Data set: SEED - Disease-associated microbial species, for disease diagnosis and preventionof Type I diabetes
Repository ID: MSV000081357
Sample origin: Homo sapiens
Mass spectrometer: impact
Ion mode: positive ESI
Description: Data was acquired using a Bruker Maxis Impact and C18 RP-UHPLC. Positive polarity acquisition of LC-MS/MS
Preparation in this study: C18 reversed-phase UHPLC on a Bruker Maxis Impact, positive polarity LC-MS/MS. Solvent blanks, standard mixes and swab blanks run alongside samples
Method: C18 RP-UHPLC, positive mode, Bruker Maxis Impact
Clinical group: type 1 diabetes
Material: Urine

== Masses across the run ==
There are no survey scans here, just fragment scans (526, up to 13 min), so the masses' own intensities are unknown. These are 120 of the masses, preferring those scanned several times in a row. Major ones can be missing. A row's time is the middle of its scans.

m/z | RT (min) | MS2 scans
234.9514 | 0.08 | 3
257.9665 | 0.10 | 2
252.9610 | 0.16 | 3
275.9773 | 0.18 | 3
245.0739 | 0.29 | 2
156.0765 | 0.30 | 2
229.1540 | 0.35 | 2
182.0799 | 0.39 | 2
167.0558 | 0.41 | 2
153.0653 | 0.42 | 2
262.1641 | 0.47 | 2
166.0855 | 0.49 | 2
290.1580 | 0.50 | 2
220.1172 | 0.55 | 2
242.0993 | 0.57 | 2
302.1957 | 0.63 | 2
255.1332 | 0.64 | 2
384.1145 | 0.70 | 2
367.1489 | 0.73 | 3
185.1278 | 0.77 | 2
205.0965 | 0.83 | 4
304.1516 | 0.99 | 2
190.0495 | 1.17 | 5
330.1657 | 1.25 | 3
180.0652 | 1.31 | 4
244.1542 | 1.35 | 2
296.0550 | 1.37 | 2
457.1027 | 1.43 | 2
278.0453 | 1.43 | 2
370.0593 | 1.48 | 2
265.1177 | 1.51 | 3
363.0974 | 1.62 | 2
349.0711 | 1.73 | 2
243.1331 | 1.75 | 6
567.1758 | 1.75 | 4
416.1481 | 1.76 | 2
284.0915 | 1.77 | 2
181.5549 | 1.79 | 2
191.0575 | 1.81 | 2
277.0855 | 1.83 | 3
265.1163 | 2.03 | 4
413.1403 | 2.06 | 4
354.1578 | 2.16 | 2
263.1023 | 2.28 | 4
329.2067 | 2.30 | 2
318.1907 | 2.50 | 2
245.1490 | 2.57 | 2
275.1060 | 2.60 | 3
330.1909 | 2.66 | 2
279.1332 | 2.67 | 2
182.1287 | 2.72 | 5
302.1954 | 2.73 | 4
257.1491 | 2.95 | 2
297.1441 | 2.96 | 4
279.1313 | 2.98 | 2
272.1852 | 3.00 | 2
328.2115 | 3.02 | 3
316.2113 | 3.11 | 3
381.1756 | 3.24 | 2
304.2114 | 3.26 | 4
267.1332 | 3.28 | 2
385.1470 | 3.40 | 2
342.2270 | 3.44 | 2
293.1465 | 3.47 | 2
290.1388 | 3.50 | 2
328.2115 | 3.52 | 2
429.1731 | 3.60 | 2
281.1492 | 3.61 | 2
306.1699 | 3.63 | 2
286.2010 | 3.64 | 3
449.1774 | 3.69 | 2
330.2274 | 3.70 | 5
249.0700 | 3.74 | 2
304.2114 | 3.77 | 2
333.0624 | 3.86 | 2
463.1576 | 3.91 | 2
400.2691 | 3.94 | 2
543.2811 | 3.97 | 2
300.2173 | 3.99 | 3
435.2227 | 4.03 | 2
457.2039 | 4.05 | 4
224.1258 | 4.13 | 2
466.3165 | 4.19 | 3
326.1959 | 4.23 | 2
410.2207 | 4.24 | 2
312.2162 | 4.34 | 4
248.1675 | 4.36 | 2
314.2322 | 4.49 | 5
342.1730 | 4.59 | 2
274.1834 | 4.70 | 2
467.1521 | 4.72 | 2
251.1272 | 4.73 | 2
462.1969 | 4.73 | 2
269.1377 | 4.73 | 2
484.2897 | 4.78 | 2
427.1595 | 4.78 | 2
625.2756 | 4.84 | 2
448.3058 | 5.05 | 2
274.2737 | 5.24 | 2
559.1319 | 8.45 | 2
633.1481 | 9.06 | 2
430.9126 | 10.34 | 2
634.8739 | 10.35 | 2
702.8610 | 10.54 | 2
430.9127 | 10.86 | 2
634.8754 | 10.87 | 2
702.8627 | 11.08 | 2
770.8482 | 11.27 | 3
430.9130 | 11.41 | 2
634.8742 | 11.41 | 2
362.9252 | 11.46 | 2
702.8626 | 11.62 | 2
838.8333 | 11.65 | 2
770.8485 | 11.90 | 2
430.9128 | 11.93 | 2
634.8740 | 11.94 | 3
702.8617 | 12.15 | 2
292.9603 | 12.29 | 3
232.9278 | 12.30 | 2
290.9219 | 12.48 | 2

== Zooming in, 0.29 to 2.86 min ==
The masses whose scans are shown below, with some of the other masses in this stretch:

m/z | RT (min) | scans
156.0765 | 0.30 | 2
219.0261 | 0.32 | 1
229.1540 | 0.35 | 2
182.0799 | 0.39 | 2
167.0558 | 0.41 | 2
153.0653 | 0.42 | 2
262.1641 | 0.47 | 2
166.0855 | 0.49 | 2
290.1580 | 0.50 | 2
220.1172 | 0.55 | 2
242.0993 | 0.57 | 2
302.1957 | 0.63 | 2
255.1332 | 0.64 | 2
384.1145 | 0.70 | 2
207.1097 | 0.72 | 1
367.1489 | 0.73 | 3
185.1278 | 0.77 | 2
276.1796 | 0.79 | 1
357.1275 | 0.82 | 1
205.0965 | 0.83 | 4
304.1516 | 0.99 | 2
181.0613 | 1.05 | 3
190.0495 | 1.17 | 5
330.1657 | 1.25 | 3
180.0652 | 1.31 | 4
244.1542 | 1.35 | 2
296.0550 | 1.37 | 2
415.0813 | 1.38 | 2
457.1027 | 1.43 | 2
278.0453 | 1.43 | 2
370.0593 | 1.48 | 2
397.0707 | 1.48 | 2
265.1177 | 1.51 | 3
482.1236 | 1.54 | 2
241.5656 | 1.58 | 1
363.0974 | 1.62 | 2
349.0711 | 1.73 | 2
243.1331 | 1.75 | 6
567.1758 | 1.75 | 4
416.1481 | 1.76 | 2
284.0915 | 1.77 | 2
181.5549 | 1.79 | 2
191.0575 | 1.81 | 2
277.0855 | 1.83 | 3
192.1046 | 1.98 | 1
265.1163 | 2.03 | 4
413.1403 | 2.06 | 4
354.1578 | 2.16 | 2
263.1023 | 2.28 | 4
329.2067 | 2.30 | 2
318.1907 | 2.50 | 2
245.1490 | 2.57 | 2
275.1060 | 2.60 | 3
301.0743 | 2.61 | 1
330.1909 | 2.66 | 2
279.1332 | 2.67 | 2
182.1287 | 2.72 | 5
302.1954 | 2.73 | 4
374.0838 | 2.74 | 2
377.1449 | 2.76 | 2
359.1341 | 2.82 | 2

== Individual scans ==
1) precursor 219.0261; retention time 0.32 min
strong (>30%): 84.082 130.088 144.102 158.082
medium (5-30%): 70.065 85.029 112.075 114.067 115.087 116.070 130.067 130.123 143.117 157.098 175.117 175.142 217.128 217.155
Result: By mass alone: 85.029 C4H5O2+, 70.065 C4H8N+.

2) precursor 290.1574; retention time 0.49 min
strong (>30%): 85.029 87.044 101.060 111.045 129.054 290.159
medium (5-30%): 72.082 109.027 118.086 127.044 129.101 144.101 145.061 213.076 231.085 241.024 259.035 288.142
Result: Ion C13H24NO6+, likely [M+H]+ of C13H23NO6; structure open.
Fragment ions: 290.159 C13H24NO6+ (precursor) | 231.085 C10H15O6+ loss of C3H9N | 213.076 C10H13O5+ | 144.101 C7H14NO2+ loss of C6H10O4 | 129.054 C6H9O3+ loss of C7H15NO3 | 118.086 C5H12NO2+ loss of C8H12O4 | 111.045 C6H7O2+ loss of C7H17NO4 | 101.060 C5H9O2+ loss of C8H15NO4 | 87.044 C4H7O2+ | 85.029 C4H5O2+

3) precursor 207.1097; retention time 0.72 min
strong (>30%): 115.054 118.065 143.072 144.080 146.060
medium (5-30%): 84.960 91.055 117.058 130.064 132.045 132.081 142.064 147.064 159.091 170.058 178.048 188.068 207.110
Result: The ion is C9H16N2NaO2+. Another ion of the same compound would help confirm this.

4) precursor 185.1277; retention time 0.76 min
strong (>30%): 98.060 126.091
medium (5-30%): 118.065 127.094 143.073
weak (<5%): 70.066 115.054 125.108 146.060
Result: [M+H]+ of C9H16N2O2, probably N-[3-(2-oxopyrrolidin-1-yl)propyl]acetamide, CC(=O)NCCCN1CCCC1=O. Likely class: Pyrrolidines.
Fragment ions: 126.091 C7H12NO+ from *CCCN1CCCC1=O | 125.108 C7H13N2+ loss of C2H4O2 | 118.065 C8H8N+ | 98.060 C5H8NO+ loss of C4H9NO
Candidates for C9H16N2O2 [M+H]+, with the chance of each: N-[3-(2-oxopyrrolidin-1-yl)propyl]acetamide, CC(=O)NCCCN1CCCC1=O 0.76 | not listed 0.24

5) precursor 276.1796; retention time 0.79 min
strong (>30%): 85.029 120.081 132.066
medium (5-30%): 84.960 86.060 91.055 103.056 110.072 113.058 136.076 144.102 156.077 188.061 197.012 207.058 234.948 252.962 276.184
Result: Probably CAR 6:0;O, C13H25NO5, as [M+H]+.
Fragment ions: 144.102 C7H14NO2+ loss of C6H12O3 | 136.076 C8H10NO+ | 132.066 C5H10NO3+ loss of C8H16O2 | 120.081 C8H10N+ | 91.055 C7H7+ | 86.060 C4H8NO+ loss of C9H18O4 | 85.029 C4H5O2+ loss of C9H21NO3

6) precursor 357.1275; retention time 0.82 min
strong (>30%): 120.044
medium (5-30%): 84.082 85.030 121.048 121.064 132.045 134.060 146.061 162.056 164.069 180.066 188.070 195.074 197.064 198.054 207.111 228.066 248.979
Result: Ion C15H21N2O8+, likely [M+H]+ of C15H20N2O8; structure open. Likely class: Carboxylic acids and derivatives.
Fragment ions: 228.066 C13H10NO3+ | 198.054 C12H8NO2+ | 188.070 C11H10NO2+ loss of C4H11NO6 | 134.060 C8H8NO+ | 121.064 C8H9O+ | 120.044 C7H6NO+ | 84.082 C5H10N+

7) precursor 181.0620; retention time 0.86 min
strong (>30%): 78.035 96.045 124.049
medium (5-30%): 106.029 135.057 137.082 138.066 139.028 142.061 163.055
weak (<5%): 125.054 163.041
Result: Mass differences fit CH2O2 to 135.057. By mass alone: 96.045 C5H6NO+.

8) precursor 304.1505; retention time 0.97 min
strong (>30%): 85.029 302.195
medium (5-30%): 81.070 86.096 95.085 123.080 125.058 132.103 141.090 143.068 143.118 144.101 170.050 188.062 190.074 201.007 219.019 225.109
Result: Ion formula probably C12H22N3O6+. This scan alone may not settle the call.
Fragment ions: 225.109 C7H17N2O6+ loss of C5H5N | 144.101 C7H14NO2+ loss of C5H8N2O4 | 143.118 C7H15N2O+ loss of C5H7NO5 | 141.090 C8H13O2+ loss of C4H9N3O4 | 132.103 C6H14NO2+ loss of C6H8N2O4 | 125.058 C5H7N3O+• | 123.080 C8H11O+ loss of C4H11N3O5 | 95.085 C7H11+ | 86.096 C5H12N+ | 85.029 C4H5O2+ | 81.070 C6H9+

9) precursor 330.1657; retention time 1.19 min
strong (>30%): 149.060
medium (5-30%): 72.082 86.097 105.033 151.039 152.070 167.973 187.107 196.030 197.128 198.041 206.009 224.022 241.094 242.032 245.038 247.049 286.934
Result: Candidate ion formulas, none certain: C14H24N3O6+ 0.13.

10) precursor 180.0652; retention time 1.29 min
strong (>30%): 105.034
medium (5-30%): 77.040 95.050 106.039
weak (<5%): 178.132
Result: The ion is C9H10NO3+. This scan alone may not settle the call.

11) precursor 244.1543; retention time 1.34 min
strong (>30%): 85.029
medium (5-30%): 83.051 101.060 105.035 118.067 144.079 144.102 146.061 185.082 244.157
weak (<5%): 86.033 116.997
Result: The ion is C12H22NO4+. Likely class: Fatty Acyls. This scan alone may not settle the call.
Fragment ions: 244.157 C12H22NO4+ (precursor) | 146.061 C9H8NO+ | 144.102 C7H14NO2+ loss of C5H8O2 | 101.060 C5H9O2+ loss of C7H13NO2 | 85.029 C4H5O2+ loss of C8H17NO2

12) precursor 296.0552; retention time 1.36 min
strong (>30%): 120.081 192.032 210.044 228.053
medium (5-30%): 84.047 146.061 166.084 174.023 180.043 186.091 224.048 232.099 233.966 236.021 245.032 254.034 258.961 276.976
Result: Probably not a sample metabolite as such: calcium adduct ion, CaC10H14N3O5+.

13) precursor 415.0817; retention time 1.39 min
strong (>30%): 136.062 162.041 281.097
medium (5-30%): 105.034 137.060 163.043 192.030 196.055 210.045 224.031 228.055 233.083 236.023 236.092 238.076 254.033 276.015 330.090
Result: Not annotated.

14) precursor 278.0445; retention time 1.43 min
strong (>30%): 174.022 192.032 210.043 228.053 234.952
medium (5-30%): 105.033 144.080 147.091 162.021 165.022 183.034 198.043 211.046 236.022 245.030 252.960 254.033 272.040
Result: Unassigned.

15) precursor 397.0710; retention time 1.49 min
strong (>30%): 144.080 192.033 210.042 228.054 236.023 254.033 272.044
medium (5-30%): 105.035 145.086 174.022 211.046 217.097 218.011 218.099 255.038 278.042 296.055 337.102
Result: By mass alone: 144.080 C10H10N+. Candidate ion formulas, none certain: C16H17N2O8S+ 0.11.

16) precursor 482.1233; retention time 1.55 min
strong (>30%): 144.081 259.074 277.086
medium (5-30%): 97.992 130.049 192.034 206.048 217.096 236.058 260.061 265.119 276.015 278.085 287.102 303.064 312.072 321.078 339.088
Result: By mass alone: 144.081 C10H10N+, 130.049 C5H8NO3+.

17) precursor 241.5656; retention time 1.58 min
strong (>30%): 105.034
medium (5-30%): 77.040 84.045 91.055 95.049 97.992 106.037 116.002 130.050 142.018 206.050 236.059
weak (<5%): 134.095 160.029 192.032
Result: Unknown.

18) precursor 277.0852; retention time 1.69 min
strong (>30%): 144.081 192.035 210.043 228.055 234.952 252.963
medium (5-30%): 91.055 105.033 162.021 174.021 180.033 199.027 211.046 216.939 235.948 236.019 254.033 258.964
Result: Reads as inorganic or metal-containing ion. This scan alone may not settle the call.

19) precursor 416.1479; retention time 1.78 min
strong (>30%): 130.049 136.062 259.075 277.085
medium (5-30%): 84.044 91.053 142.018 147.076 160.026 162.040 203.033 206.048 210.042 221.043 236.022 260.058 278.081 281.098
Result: By mass alone: 130.049 C5H8NO3+, 84.044 C4H6NO+. Candidate ion formulas, none certain: C17H26N3O7S+ 0.13.

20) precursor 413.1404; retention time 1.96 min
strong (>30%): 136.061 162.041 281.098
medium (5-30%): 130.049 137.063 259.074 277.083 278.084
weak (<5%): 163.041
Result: [M+H]+ of C15H20N6O8, probably N6-Threonylcarbamoyladenosine, CC(O)C(NC(=O)Nc1ncnc2c1ncn2C1OC(CO)C(O)C1O)C(=O)O. Likely class: Purine nucleosides.
Fragment ions: 277.083 C14H9N6O+ | 162.041 C6H4N5O+ | 136.061 C5H6N5+ protonated adenine | 130.049 C5H8NO3+
Candidates for C15H20N6O8 [M+H]+, with the chance of each: N6-Threonylcarbamoyladenosine, CC(O)C(NC(=O)Nc1ncnc2c1ncn2C1OC(CO)C(O)C1O)C(=O)O 0.73 | not listed 0.27

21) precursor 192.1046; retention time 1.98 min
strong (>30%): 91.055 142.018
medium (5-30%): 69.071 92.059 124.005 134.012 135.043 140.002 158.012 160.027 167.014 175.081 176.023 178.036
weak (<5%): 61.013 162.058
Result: The ion is C8H18NO2S+. This scan alone may not settle the call.
Fragment ions: 162.058 C6H12NO2S+ loss of C2H6 | 91.055 C7H7+

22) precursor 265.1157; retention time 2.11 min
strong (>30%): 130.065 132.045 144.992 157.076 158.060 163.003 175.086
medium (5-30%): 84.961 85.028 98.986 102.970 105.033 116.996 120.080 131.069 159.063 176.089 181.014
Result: By mass alone: 120.080 C8H10N+, 85.028 C4H5O2+. Possible markers: 120.080 (phenylalanine immonium).

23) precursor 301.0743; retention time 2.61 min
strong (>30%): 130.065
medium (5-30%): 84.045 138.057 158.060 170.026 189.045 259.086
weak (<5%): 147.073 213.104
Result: By mass alone: 130.065 C9H8N+, 84.045 C4H6NO+. Possible markers: 130.065 (indole methylene). Candidate ion formulas, none certain: C14H13N4O2S+ 0.30.

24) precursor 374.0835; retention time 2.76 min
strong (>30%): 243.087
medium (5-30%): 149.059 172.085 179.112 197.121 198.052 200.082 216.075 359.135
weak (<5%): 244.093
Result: Ion C16H17NNaO8+, likely [M+Na]+ of C16H17NO8; structure open. Another ion of the same compound would help confirm this.
Fragment ions: 216.075 C11H13NaO3+• | 198.052 C10H9NNaO2+ loss of C6H8O6 | 172.085 C10H13NaO+• | 149.059 C9H9O2+

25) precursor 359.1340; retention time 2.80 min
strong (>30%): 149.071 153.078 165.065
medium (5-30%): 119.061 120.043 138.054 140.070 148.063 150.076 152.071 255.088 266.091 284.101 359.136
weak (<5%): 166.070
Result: Ion formula probably C17H19N4O5+.
Fragment ions: 359.136 C17H19N4O5+ (precursor) | 284.101 C15H14N3O3+ loss of C2H5NO2 | 266.091 C15H12N3O2+ loss of C2H7NO3 | 165.065 C8H9N2O2+ loss of C9H10N2O3 | 153.078 C6H9N4O+ | 152.071 C8H10NO2+ | 149.071 C8H9N2O+ | 148.063 C8H8N2O+• | 140.070 C7H10NO2+ | 138.054 C7H8NO2+ | 120.043 C7H6NO+ | 119.061 C7H7N2+

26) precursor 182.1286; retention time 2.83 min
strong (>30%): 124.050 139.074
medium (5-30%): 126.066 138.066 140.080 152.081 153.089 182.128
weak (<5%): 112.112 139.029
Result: Ion C9H16N3O+, likely [M+H]+ of C9H15N3O; structure open.
Fragment ions: 182.128 C9H16N3O+ (precursor) | 153.089 C7H11N3O+• | 152.081 C7H10N3O+ loss of C2H6 | 139.074 C6H9N3O+• | 138.066 C6H8N3O+ loss of C3H8 | 126.066 C5H8N3O+ loss of C4H8 | 124.050 C5H6N3O+ loss of C4H10 | 112.112 C7H14N+ loss of C2H2N2O

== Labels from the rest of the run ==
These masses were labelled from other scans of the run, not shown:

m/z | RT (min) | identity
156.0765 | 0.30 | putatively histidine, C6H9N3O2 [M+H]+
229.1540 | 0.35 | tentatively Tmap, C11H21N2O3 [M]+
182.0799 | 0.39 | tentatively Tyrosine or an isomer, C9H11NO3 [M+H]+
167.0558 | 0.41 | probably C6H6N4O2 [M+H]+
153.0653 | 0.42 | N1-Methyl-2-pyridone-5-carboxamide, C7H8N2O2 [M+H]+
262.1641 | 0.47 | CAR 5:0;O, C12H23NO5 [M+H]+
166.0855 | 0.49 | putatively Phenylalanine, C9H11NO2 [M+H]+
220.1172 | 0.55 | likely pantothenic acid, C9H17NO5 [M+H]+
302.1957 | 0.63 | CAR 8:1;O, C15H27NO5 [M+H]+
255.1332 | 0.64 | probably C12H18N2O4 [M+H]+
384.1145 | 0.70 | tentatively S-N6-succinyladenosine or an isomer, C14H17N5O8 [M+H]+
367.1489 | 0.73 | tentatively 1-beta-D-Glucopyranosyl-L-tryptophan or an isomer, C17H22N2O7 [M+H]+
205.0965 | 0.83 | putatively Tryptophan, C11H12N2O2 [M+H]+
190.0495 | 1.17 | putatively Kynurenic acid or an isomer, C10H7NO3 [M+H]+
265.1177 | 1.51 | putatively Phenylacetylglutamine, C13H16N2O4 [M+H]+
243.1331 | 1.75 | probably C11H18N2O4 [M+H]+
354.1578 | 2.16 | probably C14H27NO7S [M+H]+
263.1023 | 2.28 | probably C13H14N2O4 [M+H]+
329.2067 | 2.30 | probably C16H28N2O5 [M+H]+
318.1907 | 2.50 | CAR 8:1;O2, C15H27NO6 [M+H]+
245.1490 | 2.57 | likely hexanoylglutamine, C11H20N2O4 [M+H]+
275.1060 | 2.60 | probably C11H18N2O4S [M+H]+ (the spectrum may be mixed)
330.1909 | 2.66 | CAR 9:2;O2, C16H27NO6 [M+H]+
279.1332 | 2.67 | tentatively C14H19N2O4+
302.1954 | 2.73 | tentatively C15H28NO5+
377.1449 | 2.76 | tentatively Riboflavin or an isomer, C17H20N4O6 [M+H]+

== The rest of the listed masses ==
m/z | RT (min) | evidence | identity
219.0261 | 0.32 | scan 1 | unknown
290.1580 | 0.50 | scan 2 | probably C13H23NO6 [M+H]+
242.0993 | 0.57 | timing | probably [M+Na]+ of the molecule that gives 220.1172 (likely pantothenic acid)
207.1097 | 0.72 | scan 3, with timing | probably [M+Na]+ of the molecule that gives 185.1278 (likely N-[3-(2-oxopyrrolidin-1-yl)propyl]acetamide)
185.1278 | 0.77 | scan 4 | likely N-[3-(2-oxopyrrolidin-1-yl)propyl]acetamide, C9H16N2O2 [M+H]+
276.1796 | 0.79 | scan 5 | likely CAR 6:0;O, C13H25NO5 [M+H]+
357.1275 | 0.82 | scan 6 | probably C15H20N2O8 [M+H]+
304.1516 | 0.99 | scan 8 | tentatively C12H22N3O6+
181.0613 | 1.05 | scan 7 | unknown
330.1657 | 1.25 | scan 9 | unknown
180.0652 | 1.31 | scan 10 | probably C9H10NO3+
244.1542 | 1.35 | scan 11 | probably C12H22NO4+
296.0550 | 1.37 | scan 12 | probably a calcium adduct ion
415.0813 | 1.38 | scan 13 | unknown
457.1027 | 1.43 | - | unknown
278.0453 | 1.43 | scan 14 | unknown
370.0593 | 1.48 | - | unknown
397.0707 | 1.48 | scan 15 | unknown
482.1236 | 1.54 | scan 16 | unknown
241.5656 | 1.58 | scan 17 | unknown
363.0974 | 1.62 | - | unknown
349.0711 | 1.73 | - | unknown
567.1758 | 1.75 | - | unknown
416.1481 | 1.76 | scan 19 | unknown
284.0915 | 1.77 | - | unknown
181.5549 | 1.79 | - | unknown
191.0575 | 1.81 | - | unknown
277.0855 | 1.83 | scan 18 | probably an inorganic or metal-containing ion
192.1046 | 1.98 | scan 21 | probably C8H18NO2S+
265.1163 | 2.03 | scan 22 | unknown
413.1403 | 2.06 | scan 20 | likely N6-Threonylcarbamoyladenosine, C15H20N6O8 [M+H]+
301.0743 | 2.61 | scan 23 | unknown
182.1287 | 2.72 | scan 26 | probably C9H15N3O [M+H]+
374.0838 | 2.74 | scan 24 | probably C16H17NO8 [M+Na]+
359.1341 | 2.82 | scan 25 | tentatively C17H19N4O5+

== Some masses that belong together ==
- At 0.55 min, 2 masses probably come from one molecule, likely pantothenic acid (C9H17NO5): 220.1172 [M+H]+ and 242.0993 [M+Na]+.
- At 0.77 min, 2 masses probably come from one molecule, likely N-[3-(2-oxopyrrolidin-1-yl)propyl]acetamide (C9H16N2O2): 185.1278 [M+H]+ and 207.1097 [M+Na]+.